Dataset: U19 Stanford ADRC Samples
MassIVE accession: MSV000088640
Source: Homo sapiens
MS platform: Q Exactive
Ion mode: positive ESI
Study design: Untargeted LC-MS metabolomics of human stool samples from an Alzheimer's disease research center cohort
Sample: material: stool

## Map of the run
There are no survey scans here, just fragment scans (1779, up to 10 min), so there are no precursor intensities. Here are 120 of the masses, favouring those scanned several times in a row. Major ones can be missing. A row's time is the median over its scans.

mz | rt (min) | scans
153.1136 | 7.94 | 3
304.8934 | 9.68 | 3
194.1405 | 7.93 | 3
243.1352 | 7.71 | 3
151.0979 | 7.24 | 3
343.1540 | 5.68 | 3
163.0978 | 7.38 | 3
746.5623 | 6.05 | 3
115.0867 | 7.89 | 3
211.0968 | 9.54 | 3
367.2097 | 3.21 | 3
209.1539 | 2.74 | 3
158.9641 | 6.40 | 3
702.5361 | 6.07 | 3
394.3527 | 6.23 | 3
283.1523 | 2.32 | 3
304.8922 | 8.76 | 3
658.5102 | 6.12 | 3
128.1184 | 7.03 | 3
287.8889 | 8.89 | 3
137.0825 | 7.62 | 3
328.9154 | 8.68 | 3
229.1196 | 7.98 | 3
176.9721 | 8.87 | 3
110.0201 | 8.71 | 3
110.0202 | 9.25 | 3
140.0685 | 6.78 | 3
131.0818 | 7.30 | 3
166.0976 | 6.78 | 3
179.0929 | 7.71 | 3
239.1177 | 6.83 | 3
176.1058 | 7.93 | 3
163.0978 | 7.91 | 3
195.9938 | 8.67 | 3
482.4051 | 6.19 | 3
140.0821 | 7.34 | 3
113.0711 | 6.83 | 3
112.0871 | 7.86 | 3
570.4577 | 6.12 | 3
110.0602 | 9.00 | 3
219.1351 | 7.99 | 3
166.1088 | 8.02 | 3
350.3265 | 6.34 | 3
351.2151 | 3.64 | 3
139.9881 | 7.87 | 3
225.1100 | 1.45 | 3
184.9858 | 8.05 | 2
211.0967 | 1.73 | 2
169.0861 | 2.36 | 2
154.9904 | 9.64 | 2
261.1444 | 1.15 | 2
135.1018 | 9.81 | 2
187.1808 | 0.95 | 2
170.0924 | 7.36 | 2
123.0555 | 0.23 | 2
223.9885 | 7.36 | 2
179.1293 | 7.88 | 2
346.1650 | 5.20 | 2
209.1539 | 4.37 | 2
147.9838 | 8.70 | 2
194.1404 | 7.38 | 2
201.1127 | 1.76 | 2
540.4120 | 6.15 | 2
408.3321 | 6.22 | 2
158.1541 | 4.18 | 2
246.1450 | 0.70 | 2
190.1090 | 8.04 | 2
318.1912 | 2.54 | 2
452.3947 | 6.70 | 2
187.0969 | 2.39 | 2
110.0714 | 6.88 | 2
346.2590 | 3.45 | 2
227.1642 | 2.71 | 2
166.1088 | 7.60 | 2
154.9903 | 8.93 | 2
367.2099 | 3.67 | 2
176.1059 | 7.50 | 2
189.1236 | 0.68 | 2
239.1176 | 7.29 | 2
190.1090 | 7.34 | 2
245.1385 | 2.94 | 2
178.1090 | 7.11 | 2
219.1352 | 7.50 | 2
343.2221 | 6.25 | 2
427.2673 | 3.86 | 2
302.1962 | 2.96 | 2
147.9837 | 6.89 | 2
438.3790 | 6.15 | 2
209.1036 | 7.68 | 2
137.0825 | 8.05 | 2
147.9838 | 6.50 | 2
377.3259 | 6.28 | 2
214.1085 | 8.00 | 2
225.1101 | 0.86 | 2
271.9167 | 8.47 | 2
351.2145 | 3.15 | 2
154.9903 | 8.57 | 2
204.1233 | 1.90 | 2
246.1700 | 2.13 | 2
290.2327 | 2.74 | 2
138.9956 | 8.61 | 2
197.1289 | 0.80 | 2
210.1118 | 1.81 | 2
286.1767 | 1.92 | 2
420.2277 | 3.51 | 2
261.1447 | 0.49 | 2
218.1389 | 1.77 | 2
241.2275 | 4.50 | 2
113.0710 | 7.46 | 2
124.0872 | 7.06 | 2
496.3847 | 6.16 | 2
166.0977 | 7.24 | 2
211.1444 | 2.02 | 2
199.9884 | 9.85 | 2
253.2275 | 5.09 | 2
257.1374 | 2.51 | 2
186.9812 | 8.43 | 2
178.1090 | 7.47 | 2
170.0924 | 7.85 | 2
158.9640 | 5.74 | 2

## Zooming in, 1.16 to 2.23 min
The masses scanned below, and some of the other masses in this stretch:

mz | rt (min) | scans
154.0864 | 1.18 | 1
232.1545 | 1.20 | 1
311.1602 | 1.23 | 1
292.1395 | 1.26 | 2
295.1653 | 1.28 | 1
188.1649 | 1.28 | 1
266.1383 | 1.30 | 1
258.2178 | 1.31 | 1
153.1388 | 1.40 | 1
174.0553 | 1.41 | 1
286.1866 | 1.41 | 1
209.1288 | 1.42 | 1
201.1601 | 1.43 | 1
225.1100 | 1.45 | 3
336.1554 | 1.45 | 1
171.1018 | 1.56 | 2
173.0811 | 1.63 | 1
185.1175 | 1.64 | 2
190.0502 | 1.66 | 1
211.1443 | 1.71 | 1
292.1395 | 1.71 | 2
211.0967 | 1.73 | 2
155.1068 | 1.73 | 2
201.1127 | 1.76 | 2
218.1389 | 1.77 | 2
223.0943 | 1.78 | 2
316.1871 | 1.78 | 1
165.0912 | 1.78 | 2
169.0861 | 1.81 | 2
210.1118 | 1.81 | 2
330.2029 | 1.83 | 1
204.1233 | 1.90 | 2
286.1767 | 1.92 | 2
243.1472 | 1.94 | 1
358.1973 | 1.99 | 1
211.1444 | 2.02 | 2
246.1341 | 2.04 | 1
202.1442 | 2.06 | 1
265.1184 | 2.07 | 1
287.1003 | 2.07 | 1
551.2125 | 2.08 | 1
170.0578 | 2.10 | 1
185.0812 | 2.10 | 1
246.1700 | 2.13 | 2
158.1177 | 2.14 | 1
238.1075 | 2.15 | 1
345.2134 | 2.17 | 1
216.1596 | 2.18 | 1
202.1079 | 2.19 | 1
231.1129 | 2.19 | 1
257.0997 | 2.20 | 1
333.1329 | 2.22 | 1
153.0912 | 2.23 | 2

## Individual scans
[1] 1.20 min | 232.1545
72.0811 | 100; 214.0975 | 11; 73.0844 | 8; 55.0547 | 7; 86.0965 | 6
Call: Level 3: related to the [M+H]+ ion of ValylIsoleucine, CCC(C)C(NC(=O)C(N)C(C)C)C(=O)O, with +O -HN (+0.9840 Da). So [M+H]+ of C11H21NO4. Treat the relationship as a lead only.
Annotated peaks:
- 55.0547 C4H7+
- 72.0811 C4H10N+
- 86.0965 C5H12N+

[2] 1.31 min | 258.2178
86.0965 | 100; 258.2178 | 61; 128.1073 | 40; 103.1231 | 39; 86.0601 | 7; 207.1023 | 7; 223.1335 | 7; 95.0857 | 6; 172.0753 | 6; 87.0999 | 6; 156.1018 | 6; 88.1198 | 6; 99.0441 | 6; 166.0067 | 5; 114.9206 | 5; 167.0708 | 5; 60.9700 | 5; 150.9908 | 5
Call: Likely formula C13H27N3O2 ([M+H]+, ion C13H28N3O2+). Likely class: Carboxylic acids and derivatives.
Candidates for C13H27N3O2 [M+H]+, with the chance of each:
- CC(=O)NC(CC(C)C)C(=O)NCCCCCN (in silico): 10%
- CCC(C)C(NC(C)=O)C(=O)NCCCCCN (in silico): 8%
- not listed: 82%
Annotated peaks:
- 86.0601 C4H8NO+
- 86.0965 C5H12N+
- 95.0857 C7H11+
- 99.0441 C5H7O2+
- 103.1231 C5H15N2+
- 128.1073 C7H14NO+
- 156.1018 C8H14NO2+
- 258.2178 C13H28N3O2+ (precursor)

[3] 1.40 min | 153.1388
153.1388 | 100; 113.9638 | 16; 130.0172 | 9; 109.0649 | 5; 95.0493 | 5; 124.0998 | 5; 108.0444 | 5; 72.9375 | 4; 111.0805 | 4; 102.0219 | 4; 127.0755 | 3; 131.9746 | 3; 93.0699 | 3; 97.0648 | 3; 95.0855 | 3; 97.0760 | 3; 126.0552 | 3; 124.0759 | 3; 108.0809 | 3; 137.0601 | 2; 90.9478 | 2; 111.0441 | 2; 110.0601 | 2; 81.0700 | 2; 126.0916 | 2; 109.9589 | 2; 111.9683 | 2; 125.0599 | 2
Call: Best ion formula, uncertain: C9H17N2+. The call may need more than this one scan.

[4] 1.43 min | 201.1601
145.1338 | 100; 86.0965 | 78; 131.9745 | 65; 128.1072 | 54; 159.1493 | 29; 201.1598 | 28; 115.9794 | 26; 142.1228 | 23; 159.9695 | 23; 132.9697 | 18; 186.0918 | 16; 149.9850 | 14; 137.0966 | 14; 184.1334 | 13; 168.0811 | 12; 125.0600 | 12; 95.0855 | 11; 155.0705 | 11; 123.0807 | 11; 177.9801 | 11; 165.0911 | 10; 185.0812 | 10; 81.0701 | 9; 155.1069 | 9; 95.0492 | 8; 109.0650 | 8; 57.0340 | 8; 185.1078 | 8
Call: Likely formula C10H20N2O2 ([M+H]+, ion C10H21N2O2+). Likely class: Carboxylic acids and derivatives.
Candidates for C10H20N2O2 [M+H]+, with the chance of each:
- CCC(=O)NCCCCCNC(C)=O (in silico): 13%
- not listed: 87%
Annotated peaks:
- 57.0340 C3H5O+
- 81.0701 C6H9+
- 86.0965 C5H12N+
- 95.0492 C6H7O+
- 95.0855 C7H11+
- 109.0650 C7H9O+
- 123.0807 C8H11O+
- 128.1072 C7H14NO+
- 137.0966 C9H13O+
- 142.1228 C8H16NO+
- 145.1338 C7H17N2O+
- 155.1069 C9H15O2+
- 159.1493 C8H19N2O+
- 184.1334 C10H18NO2+
- 201.1598 C10H21N2O2+ (precursor)

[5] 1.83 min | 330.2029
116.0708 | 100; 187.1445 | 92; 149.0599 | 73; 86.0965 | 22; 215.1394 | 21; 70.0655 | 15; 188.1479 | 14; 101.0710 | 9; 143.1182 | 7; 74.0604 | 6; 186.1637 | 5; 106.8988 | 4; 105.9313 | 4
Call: Likely formula C15H27N3O5 ([M+H]+, ion C15H28N3O5+). Likely class: Carboxylic acids and derivatives.
Candidates for C15H27N3O5 [M+H]+, with the chance of each:
- Thr-Ile-Pro, CCC(C)C(NC(=O)C(N)C(C)O)C(=O)N1CCCC1C(=O)O: 8%
- Thr-Leu-Pro, CC(C)CC(NC(=O)C(N)C(C)O)C(=O)N1CCCC1C(=O)O: 4%
- not listed: 88%
Annotated peaks:
- 70.0655 C4H8N+
- 74.0604 C3H8NO+
- 86.0965 C5H12N+
- 101.0710 C4H9N2O+
- 116.0708 C5H10NO2+
- 143.1182 C7H15N2O+
- 149.0599 C9H9O2+
- 187.1445 C9H19N2O2+
- 215.1394 C10H19N2O3+

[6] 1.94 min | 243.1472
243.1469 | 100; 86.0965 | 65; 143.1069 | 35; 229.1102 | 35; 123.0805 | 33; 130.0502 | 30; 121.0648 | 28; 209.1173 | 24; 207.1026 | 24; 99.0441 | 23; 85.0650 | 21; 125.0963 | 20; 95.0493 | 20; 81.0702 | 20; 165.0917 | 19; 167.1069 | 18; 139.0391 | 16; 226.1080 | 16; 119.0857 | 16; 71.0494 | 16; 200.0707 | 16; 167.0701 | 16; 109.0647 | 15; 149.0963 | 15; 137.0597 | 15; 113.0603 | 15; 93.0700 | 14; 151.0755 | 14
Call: Likely formula C13H20N2O ([M+Na]+, ion C13H20N2NaO+). Likely class: Benzene and substituted derivatives. This ion alone may not settle the call.
Annotated peaks:
- 71.0494 C4H7O+
- 81.0702 C6H9+
- 85.0650 C5H9O+
- 86.0965 C5H12N+
- 93.0700 C7H9+
- 95.0493 C6H7O+
- 109.0647 C7H9O+
- 119.0857 C9H11+
- 121.0648 C8H9O+
- 123.0805 C8H11O+
- 125.0963 C8H13O+
- 130.0502 C6H7N2Na+•
- 149.0963 C10H13O+
- 243.1469 C13H20N2NaO+ (precursor)

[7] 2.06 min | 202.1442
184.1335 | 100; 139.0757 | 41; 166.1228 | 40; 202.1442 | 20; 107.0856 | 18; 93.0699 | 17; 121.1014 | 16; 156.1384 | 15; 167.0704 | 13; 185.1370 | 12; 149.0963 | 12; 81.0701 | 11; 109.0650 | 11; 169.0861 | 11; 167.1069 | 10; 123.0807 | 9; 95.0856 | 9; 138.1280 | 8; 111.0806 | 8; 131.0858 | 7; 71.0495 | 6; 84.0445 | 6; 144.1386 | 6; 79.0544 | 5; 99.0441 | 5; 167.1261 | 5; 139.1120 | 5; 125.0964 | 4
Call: Likely formula C10H19NO3 ([M+H]+, ion C10H20NO3+).
Annotated peaks:
- 71.0495 C4H7O+
- 79.0544 C6H7+
- 81.0701 C6H9+
- 84.0445 C4H6NO+
- 93.0699 C7H9+
- 95.0856 C7H11+
- 99.0441 C5H7O2+
- 107.0856 C8H11+
- 109.0650 C7H9O+
- 111.0806 C7H11O+
- 121.1014 C9H13+
- 123.0807 C8H11O+
- 125.0964 C8H13O+
- 131.0858 C10H11+
- 138.1280 C9H16N+
- 139.0757 C8H11O2+
- 139.1120 C9H15O+
- 144.1386 C8H18NO+
- 149.0963 C10H13O+
- 156.1384 C9H18NO+
- 166.1228 C10H16NO+
- 167.1069 C10H15O2+
- 184.1335 C10H18NO2+
- 202.1442 C10H20NO3+ (precursor)

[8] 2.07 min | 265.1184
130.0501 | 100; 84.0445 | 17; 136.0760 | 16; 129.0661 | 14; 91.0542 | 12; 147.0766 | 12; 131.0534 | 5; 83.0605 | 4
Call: [M+H]+, C13H16N2O4, NC(=O)CCC(NC(=O)Cc1ccccc1)C(=O)O, Phenylacetylglutamine [level 2] A positional isomer or stereoisomer could give the same spectrum. Belongs to Carboxylic acids and derivatives.
Annotated peaks:
- 83.0605 C4H7N2+
- 84.0445 C4H6NO+
- 91.0542 C7H7+ benzyl/tropylium
- 129.0661 C5H9N2O2+
- 130.0501 C5H8NO3+ (piece *C(CCC(N)=O)C(=O)O)
- 136.0760 C8H10NO+ (piece *NC(=O)Cc1ccccc1)
- 147.0766 C5H11N2O3+ (piece *NC(CCC(N)=O)C(=O)O)

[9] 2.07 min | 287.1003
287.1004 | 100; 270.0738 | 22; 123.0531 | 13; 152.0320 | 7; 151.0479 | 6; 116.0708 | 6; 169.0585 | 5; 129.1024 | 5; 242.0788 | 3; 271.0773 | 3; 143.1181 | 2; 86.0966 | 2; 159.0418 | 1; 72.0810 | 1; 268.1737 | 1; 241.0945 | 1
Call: Elutes with scan 8, and together they fit one molecule, C13H16N2O4, as [M+H]+ there and [M+Na]+ here. C13H16N2O4, [M+Na]+: Phenylacetylglutamine or an isomer (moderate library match). NC(=O)CCC(NC(=O)Cc1ccccc1)C(=O)O. (Organic acids and derivatives / Carboxylic acids and derivatives).
Annotated peaks:
- 123.0531 C4H8N2NaO+
- 151.0479 C5H8N2NaO2+
- 152.0320 C5H7NNaO3+
- 169.0585 C5H10N2NaO3+
- 270.0738 C13H13NNaO4+
- 287.1004 C13H16N2NaO4+ (precursor)

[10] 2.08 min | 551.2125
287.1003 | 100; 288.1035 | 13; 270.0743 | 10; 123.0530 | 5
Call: Comes out with scan 8, and together they fit one molecule, C13H16N2O4, as [M+H]+ there and [2M+Na]+ here. That would make the ion C26H32N4NaO8+.
Annotated peaks:
- 123.0530 C4H8N2NaO+
- 270.0743 C13H13NNaO4+
- 287.1003 C13H16N2NaO4+

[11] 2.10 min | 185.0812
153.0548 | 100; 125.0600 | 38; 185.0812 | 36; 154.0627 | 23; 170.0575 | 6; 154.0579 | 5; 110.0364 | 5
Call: Ion formula C9H13O4+; adduct and structure open.
Annotated peaks:
- 125.0600 C7H9O2+
- 153.0548 C8H9O3+
- 154.0627 C8H10O3+•
- 185.0812 C9H13O4+ (precursor)

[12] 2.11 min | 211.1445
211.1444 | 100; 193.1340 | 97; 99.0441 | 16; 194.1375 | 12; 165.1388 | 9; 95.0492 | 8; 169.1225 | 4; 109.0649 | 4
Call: Likely formula C11H18N2O2 ([M+H]+, ion C11H19N2O2+).
Candidates for C11H18N2O2 [M+H]+, with the chance of each:
- 8-(1H-imidazol-5-yl)octanoic acid, O=C(O)CCCCCCCc1cnc[nH]1: 49%
- not listed: 51%
Annotated peaks:
- 95.0492 C6H7O+
- 99.0441 C5H7O2+
- 109.0649 C7H9O+
- 165.1388 C10H17N2+
- 169.1225 C10H17O2+
- 193.1340 C11H17N2O+
- 211.1444 C11H19N2O2+ (precursor)

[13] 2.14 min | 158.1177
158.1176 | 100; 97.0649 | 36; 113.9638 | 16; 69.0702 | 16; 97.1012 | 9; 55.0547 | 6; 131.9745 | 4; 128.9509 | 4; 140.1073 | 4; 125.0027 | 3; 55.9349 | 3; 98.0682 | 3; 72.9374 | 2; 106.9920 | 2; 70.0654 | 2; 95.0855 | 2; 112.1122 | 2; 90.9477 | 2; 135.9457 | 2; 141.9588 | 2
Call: Ion formula C8H16NO2+; adduct and structure open.
Annotated peaks:
- 55.0547 C4H7+
- 69.0702 C5H9+
- 70.0654 C4H8N+
- 95.0855 C7H11+
- 97.0649 C6H9O+
- 97.1012 C7H13+
- 112.1122 C7H14N+
- 140.1073 C8H14NO+
- 158.1176 C8H16NO2+ (precursor)

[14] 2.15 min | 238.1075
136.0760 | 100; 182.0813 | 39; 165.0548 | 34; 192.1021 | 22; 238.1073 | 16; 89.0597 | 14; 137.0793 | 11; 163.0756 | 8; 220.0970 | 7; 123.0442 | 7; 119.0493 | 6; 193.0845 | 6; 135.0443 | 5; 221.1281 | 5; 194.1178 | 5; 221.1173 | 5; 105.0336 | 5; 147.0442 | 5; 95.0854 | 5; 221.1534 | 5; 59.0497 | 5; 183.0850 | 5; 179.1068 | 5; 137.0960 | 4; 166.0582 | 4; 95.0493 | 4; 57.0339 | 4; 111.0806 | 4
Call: Level 3: C12H15NO4 | [M+H]+ | CCC(=O)NC(Cc1ccc(O)cc1)C(=O)O or isomer.
Annotated peaks:
- 57.0339 C3H5O+
- 89.0597 C4H9O2+
- 119.0493 C8H7O+
- 123.0442 C7H7O2+
- 136.0760 C8H10NO+
- 147.0442 C9H7O2+
- 165.0548 C9H9O3+
- 182.0813 C9H12NO3+
- 192.1021 C11H14NO2+
- 220.0970 C12H14NO3+
- 238.1073 C12H16NO4+ (precursor)

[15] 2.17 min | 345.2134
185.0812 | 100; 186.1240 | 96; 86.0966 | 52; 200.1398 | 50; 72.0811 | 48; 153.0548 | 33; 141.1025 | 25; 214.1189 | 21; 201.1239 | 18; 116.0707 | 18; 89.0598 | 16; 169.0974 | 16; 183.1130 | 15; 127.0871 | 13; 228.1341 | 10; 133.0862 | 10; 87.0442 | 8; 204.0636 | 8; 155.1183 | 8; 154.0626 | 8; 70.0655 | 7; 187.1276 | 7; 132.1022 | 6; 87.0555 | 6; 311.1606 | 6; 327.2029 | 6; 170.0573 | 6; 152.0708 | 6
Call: Likely formula C15H28N4O5 ([M+H]+, ion C15H29N4O5+).
Annotated peaks:
- 70.0655 C4H8N+
- 72.0811 C4H10N+
- 86.0966 C5H12N+
- 87.0442 C4H7O2+
- 87.0555 C3H7N2O+
- 89.0598 C4H9O2+
- 116.0707 C5H10NO2+
- 127.0871 C6H11N2O+
- 132.1022 C6H14NO2+
- 133.0862 C6H13O3+
- 141.1025 C7H13N2O+
- 152.0708 C8H10NO2+
- 153.0548 C8H9O3+
- 155.1183 C8H15N2O+
- 169.0974 C8H13N2O2+
- 183.1130 C9H15N2O2+
- 185.0812 C9H13O4+
- 186.1240 C8H16N3O2+
- 200.1398 C9H18N3O2+
- 201.1239 C9H17N2O3+
- 214.1189 C9H16N3O3+
- 228.1341 C10H18N3O3+
- 327.2029 C15H27N4O4+

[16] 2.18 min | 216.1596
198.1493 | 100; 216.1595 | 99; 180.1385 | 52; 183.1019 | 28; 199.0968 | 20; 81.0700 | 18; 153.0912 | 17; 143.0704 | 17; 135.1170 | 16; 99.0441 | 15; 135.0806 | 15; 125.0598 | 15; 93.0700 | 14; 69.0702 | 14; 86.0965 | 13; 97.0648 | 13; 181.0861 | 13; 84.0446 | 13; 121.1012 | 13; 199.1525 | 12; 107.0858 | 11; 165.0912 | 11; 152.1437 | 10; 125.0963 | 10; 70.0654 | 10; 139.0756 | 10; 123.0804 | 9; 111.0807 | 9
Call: Likely formula C11H21NO3 ([M+H]+, ion C11H22NO3+).
Annotated peaks:
- 69.0702 C5H9+
- 70.0654 C4H8N+
- 81.0700 C6H9+
- 84.0446 C4H6NO+
- 86.0965 C5H12N+
- 93.0700 C7H9+
- 97.0648 C6H9O+
- 99.0441 C5H7O2+
- 107.0858 C8H11+
- 111.0807 C7H11O+
- 121.1012 C9H13+
- 123.0804 C8H11O+
- 125.0963 C8H13O+
- 135.0806 C9H11O+
- 135.1170 C10H15+
- 139.0756 C8H11O2+
- 143.0704 C7H11O3+
- 152.1437 C10H18N+
- 153.0912 C9H13O2+
- 180.1385 C11H18NO+
- 198.1493 C11H20NO2+
- 216.1595 C11H22NO3+ (precursor)

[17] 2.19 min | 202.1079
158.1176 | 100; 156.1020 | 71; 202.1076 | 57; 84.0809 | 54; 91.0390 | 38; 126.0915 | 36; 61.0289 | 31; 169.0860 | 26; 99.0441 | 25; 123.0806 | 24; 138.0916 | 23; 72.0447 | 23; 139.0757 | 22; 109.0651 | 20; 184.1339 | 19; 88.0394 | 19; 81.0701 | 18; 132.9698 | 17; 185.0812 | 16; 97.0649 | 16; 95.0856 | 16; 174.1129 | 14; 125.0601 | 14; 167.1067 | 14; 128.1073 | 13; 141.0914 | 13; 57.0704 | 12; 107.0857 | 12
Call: Best ion formula, uncertain: C9H16NO4+.
Annotated peaks:
- 57.0704 C4H9+
- 61.0289 C2H5O2+
- 72.0447 C3H6NO+
- 81.0701 C6H9+
- 84.0809 C5H10N+
- 88.0394 C3H6NO2+
- 91.0390 C3H7O3+
- 95.0856 C7H11+
- 97.0649 C6H9O+
- 99.0441 C5H7O2+
- 107.0857 C8H11+
- 109.0651 C7H9O+
- 123.0806 C8H11O+
- 125.0601 C7H9O2+
- 126.0915 C7H12NO+
- 128.1073 C7H14NO+
- 138.0916 C8H12NO+
- 139.0757 C8H11O2+
- 141.0914 C8H13O2+
- 156.1020 C8H14NO2+
- 158.1176 C8H16NO2+
- 174.1129 C8H16NO3+
- 185.0812 C9H13O4+
- 202.1076 C9H16NO4+ (precursor)

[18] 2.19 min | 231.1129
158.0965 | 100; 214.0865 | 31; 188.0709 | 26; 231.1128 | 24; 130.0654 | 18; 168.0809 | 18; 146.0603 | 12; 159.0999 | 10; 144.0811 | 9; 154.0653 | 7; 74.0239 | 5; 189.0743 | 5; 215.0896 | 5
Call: Putatively Tetrahydroharman-3-carboxylic acid (C13H14N2O2, [M+H]+): CC1NC(C(=O)O)Cc2c1[nH]c1ccccc21. (Alkaloids and derivatives / Harmala alkaloids).
Annotated peaks:
- 74.0239 C2H4NO2+
- 130.0654 C9H8N+ indolylmethyl (quinolinium)
- 144.0811 C10H10N+
- 146.0603 C9H8NO+
- 154.0653 C11H8N+
- 158.0965 C11H12N+
- 168.0809 C12H10N+
- 188.0709 C11H10NO2+
- 214.0865 C13H12NO2+
- 231.1128 C13H15N2O2+ (precursor)

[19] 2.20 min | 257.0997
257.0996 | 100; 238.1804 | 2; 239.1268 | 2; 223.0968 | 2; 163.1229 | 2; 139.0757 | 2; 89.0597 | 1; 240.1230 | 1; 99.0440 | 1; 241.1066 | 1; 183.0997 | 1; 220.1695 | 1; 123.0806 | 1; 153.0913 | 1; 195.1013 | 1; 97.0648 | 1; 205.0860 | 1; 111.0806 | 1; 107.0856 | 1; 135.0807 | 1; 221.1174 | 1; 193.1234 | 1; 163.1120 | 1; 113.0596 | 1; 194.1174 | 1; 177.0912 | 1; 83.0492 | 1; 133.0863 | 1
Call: Likely formula C10H18O6 ([M+Na]+, ion C10H18NaO6+). This ion alone may not settle the call.
Annotated peaks:
- 83.0492 C5H7O+
- 89.0597 C4H9O2+
- 97.0648 C6H9O+
- 99.0440 C5H7O2+
- 107.0856 C8H11+
- 111.0806 C7H11O+
- 113.0596 C6H9O2+
- 123.0806 C8H11O+
- 133.0863 C6H13O3+
- 135.0807 C9H11O+
- 139.0757 C8H11O2+
- 153.0913 C9H13O2+
- 183.0997 C8H16NaO3+
- 257.0996 C10H18NaO6+ (precursor)

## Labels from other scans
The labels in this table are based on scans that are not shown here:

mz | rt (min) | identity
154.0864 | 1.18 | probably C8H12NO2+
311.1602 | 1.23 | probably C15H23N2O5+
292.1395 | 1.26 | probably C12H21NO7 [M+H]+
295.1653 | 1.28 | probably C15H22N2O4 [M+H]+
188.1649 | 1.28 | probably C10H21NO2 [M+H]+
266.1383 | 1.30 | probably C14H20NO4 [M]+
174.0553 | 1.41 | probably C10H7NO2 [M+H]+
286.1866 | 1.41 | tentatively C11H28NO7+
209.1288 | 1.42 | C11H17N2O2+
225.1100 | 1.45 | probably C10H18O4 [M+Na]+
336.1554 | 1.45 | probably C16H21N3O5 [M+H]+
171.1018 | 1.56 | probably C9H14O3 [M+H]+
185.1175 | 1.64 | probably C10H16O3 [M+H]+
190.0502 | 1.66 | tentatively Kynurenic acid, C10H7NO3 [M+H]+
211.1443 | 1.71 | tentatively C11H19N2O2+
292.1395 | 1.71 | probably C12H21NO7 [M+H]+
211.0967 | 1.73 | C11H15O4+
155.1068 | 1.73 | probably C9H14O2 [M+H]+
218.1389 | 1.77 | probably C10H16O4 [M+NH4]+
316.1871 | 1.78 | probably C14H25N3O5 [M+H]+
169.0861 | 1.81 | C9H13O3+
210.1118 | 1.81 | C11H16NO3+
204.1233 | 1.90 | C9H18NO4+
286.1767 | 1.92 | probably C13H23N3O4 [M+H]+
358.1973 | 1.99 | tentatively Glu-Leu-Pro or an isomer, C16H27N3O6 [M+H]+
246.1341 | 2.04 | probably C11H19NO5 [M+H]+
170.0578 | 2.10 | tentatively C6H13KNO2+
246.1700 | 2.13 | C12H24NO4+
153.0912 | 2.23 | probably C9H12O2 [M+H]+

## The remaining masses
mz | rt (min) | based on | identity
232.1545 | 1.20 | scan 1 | probably C11H21NO4 [M+H]+
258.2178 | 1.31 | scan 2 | probably C13H27N3O2 [M+H]+
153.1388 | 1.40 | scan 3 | tentatively C9H17N2+
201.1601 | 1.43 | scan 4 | probably C10H20N2O2 [M+H]+
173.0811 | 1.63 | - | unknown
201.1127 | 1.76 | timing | probably [M+H]+ of the molecule that gives 218.1389 (C10H16O4)
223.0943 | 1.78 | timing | probably [M+Na]+ of the molecule that gives 218.1389 (C10H16O4)
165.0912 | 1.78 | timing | probably [M+H-2H2O]+ of the molecule that gives 218.1389 (C10H16O4)
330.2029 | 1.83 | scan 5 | probably C15H27N3O5 [M+H]+
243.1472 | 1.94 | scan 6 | probably C13H20N2O [M+Na]+
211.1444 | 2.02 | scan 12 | probably C11H18N2O2 [M+H]+
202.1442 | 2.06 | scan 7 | probably C10H19NO3 [M+H]+
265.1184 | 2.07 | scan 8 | putatively Phenylacetylglutamine, C13H16N2O4 [M+H]+
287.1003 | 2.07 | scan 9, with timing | probably [M+Na]+ of the molecule that gives 265.1184 (putatively Phenylacetylglutamine)
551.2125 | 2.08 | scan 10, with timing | probably [2M+Na]+ of the molecule that gives 265.1184 (putatively Phenylacetylglutamine)
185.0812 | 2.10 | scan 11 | C9H13O4+
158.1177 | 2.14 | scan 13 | C8H16NO2+
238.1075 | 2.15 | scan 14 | tentatively CCC(=O)NC(Cc1ccc(O)cc1)C(=O)O or an isomer, C12H15NO4 [M+H]+
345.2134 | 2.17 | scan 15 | probably C15H28N4O5 [M+H]+
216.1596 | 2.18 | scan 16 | probably C11H21NO3 [M+H]+
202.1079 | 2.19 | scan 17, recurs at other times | tentatively C9H16NO4+ (perhaps background, or a peak's tail)
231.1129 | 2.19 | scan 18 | putatively Tetrahydroharman-3-carboxylic acid, C13H14N2O2 [M+H]+
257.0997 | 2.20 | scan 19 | probably C10H18O6 [M+Na]+
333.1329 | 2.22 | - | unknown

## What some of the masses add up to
- At 1.77 min, 4 masses probably come from one molecule, C10H16O4: 218.1389 [M+NH4]+, 201.1127 [M+H]+, 223.0943 [M+Na]+ and 165.0912 [M+H-2H2O]+.
- At 2.07 min, 3 masses probably come from one molecule, putatively Phenylacetylglutamine (C13H16N2O4): 265.1184 [M+H]+, 287.1003 [M+Na]+ and 551.2125 [2M+Na]+.